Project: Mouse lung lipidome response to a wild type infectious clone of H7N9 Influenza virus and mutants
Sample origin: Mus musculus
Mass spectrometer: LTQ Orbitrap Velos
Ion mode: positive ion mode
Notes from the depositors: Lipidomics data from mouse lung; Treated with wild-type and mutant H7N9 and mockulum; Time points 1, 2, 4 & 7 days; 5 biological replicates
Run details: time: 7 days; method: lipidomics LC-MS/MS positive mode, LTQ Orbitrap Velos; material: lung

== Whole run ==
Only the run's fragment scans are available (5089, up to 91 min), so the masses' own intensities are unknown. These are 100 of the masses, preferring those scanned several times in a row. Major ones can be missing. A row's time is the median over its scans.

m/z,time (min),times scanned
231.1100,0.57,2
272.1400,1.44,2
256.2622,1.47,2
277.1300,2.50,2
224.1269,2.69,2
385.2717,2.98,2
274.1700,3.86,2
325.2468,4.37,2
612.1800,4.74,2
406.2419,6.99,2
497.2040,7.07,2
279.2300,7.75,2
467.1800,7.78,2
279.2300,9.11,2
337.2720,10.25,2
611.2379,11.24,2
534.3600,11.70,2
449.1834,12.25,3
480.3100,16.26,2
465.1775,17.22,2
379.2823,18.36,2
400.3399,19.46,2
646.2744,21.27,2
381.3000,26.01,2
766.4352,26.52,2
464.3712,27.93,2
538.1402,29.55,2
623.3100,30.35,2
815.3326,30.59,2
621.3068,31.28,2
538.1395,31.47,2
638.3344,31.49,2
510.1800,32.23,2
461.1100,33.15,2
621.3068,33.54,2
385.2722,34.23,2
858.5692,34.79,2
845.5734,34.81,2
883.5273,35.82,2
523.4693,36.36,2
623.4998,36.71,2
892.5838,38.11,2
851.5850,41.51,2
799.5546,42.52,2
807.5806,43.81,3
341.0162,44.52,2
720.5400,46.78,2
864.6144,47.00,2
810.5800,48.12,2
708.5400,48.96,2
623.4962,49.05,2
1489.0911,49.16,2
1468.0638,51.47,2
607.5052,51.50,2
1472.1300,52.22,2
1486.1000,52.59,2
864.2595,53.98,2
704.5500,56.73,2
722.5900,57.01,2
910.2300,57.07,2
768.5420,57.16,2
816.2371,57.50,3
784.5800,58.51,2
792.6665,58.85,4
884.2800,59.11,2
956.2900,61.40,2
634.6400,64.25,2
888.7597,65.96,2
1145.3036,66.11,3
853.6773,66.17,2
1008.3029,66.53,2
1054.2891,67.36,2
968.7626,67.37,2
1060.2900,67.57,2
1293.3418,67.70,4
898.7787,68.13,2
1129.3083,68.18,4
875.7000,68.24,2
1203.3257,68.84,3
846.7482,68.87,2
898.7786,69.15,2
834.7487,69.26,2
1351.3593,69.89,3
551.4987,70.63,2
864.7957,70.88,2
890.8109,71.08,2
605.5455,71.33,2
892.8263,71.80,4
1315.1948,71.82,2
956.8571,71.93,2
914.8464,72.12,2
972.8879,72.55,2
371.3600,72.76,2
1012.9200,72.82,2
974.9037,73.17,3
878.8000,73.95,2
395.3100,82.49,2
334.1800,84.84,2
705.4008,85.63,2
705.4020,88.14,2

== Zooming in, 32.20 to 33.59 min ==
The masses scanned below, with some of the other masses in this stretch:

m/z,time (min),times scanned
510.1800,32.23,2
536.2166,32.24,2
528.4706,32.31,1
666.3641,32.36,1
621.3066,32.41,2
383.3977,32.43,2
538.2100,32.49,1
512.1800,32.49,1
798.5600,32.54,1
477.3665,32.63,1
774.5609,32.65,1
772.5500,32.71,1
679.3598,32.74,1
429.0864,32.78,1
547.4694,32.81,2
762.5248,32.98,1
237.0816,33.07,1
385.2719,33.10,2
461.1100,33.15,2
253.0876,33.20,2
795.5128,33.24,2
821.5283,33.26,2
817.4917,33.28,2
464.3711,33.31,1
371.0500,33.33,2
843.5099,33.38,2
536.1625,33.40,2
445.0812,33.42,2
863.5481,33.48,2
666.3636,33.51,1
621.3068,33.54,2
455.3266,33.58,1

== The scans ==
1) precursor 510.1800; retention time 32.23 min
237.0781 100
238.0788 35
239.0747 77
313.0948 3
Ranked ion formulas (unconfirmed): C21H36NO9S2+ 0.13. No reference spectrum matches.

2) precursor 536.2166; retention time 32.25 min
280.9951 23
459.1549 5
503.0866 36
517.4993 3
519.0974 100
Reads as siloxane background ion. This scan alone may not settle the call. Estimated probability 0.93.

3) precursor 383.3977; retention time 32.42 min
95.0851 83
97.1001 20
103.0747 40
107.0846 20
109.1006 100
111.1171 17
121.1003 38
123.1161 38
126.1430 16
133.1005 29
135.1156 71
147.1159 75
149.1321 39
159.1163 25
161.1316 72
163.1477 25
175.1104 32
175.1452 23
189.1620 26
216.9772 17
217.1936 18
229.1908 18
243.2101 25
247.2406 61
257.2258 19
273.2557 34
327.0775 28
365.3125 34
Small ions: 163.1477 C12H19+, 161.1316 C12H17+, 159.1163 C12H15+, 149.1321 C11H17+, 147.1159 C11H15+, 135.1156 C10H15+, 133.1005 C10H13+, 123.1161 C9H15+, 121.1003 C9H13+, 111.1171 C8H15+, 109.1006 C8H13+, 107.0846 C8H11+, 97.1001 C7H13+, 95.0851 C7H11+. Ranked ion formulas (unconfirmed): C24H51N2O+ 0.33. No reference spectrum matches.

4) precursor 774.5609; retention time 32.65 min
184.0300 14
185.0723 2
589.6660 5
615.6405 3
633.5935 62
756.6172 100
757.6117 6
Ion formula probably C42H81NO9P+. Some main peaks are unassigned, so the spectrum may be mixed.

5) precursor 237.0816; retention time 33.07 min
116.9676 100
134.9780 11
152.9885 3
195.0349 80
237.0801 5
Reads as inorganic or metal-containing ion. Estimated probability 0.93.

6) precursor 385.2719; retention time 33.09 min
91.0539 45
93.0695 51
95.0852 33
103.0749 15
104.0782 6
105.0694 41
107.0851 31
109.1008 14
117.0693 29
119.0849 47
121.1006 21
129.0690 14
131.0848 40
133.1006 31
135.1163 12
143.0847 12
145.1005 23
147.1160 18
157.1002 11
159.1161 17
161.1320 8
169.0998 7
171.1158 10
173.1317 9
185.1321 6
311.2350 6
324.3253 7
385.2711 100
The ion is C25H37O3+. Estimated probability 1.00.
Peak assignments:
  91.0539 C7H7+
  93.0695 C7H9+
  95.0852 C7H11+
  103.0749 C5H11O2+
  105.0694 C8H9+
  107.0851 C8H11+
  109.1008 C8H13+
  117.0693 C9H9+
  119.0849 C9H11+
  121.1006 C9H13+
  129.0690 C10H9+
  131.0848 C10H11+
  133.1006 C10H13+
  135.1163 C10H15+
  143.0847 C11H11+
  145.1005 C11H13+
  147.1160 C11H15+
  157.1002 C12H13+
  159.1161 C12H15+
  161.1320 C12H17+
  169.0998 C13H13+
  171.1158 C13H15+
  173.1317 C13H17+
  185.1321 C14H17+
  311.2350 C22H31O+ (C3H6O2 lost)
  385.2711 C25H37O3+ (precursor)

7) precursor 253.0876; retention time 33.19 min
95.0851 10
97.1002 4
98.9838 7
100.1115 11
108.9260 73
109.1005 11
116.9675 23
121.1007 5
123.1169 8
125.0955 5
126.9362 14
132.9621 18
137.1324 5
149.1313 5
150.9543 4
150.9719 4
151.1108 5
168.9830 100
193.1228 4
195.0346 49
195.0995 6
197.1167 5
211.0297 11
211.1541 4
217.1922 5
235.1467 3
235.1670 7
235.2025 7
Small ions: 123.1169 C9H15+, 121.1007 C9H13+, 109.1005 C8H13+, 95.0851 C7H11+. Formula: undetermined. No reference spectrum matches.

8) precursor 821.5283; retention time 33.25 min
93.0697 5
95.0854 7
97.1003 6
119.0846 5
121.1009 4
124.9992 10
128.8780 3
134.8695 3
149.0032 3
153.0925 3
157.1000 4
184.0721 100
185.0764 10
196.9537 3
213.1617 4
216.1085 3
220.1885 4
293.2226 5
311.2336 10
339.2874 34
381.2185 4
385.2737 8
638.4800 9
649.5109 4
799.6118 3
Small ions: 97.1003 C7H13+, 95.0854 C7H11+. Formula: undetermined. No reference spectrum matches.

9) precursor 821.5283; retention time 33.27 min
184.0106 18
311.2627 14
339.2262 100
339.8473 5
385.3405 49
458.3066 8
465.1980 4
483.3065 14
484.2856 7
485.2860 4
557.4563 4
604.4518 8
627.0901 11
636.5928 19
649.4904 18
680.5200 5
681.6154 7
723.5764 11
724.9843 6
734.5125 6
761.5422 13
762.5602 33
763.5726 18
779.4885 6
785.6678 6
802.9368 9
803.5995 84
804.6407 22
Ion formula probably C46H78O10P+. This scan alone may not settle the call. Some main peaks are unassigned, so the spectrum may be mixed.

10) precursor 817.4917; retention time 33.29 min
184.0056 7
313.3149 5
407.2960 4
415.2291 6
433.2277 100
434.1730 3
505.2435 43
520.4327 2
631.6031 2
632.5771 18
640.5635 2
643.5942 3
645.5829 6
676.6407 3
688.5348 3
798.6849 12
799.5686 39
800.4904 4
Ion formula probably C44H75NaO10P+. This scan alone may not settle the call.

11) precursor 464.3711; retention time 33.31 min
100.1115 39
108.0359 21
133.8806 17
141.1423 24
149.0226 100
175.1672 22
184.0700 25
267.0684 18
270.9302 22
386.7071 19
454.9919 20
The ion is C28H50NO4+.

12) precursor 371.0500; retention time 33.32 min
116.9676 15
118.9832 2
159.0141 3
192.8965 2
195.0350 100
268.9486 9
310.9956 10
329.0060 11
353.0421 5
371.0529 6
Reads as metal adduct ion. This scan alone may not settle the call. Estimated probability 0.71.

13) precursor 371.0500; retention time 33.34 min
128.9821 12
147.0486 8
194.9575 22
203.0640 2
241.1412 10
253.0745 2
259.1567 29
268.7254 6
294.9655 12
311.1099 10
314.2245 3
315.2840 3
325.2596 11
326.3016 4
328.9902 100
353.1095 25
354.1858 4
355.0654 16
Reads as metal adduct ion. This scan alone may not settle the call. Estimated probability 0.59.

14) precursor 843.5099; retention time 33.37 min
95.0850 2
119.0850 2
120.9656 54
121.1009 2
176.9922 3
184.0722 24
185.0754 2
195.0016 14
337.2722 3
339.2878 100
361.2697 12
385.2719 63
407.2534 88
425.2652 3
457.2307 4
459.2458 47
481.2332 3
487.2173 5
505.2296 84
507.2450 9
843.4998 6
Ion C46H77NaO10P+, likely [M+Na]+ of C46H77O10P; structure open. Estimated probability 0.87. Class: Glycerophospholipids.
Peak assignments:
  195.0016 C3H9NaO6P+
  339.2878 C21H39O3+
  361.2697 C21H38NaO3+
  385.2719 C25H37O3+
  459.2458 C21H41NaO7P+
  487.2173 C25H37NaO6P+
  505.2296 C25H39NaO7P+
  507.2450 C25H41NaO7P+

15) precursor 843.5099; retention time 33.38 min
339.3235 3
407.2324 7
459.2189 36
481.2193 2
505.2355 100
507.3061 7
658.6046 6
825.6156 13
Ion formula probably C46H77NaO10P+. This scan alone may not settle the call.

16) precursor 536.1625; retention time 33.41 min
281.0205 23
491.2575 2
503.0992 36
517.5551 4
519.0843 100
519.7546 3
Reads as siloxane background ion. This scan alone may not settle the call. Estimated probability 0.93.

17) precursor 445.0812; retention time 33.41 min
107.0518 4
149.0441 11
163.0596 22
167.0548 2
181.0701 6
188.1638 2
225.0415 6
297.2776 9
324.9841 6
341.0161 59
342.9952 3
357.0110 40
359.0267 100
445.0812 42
Reads as siloxane background ion. Estimated probability 0.95.

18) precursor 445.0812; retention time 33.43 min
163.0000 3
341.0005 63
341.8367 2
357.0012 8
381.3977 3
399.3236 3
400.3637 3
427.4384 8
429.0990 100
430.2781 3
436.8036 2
Reads as siloxane background ion. This scan alone may not settle the call. Estimated probability 0.93.

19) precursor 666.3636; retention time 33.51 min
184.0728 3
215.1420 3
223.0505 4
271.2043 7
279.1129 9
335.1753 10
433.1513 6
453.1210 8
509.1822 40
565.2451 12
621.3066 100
Precursor loses C2H7N to 621.3066. Ranked ion formulas (unconfirmed): C29H57NNaO14+ 0.15. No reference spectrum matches.

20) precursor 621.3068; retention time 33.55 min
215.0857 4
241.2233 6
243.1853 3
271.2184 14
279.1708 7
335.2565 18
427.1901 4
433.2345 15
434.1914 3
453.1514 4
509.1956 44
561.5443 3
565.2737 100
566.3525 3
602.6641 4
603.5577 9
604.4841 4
The ion is C33H51O7P2+. This scan alone may not settle the call. Some main peaks are unassigned, so the spectrum may be mixed.

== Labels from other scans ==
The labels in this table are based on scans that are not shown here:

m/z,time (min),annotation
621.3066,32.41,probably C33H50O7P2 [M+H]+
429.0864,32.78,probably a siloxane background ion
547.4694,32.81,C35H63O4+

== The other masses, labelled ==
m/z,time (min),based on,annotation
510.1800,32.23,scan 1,not assigned
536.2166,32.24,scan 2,probably a siloxane background ion
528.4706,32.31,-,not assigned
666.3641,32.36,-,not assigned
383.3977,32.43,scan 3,not assigned
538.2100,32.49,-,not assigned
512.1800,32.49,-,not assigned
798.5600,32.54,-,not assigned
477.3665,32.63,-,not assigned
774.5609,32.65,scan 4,tentatively C42H81NO9P+ (the spectrum may be mixed)
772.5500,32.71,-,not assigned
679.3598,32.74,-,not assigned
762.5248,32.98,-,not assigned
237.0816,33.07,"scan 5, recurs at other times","probably an inorganic or metal-containing ion (perhaps background, or a peak's tail)"
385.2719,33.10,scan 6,C25H37O3+
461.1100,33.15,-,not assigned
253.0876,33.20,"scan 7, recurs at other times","not assigned (perhaps background, or a peak's tail)"
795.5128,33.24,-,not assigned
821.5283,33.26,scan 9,tentatively C46H78O10P+ (the spectrum may be mixed)
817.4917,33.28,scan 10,tentatively C44H75NaO10P+
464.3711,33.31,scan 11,probably C28H50NO4+
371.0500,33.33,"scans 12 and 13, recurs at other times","probably a metal adduct ion (perhaps background, or a peak's tail)"
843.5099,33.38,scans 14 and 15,probably C46H77O10P [M+Na]+
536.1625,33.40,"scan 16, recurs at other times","probably a siloxane background ion (perhaps background, or a peak's tail)"
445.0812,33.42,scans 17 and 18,probably a siloxane background ion
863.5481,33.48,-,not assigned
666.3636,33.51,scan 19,not assigned
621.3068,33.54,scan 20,probably C33H51O7P2+ (the spectrum may be mixed)
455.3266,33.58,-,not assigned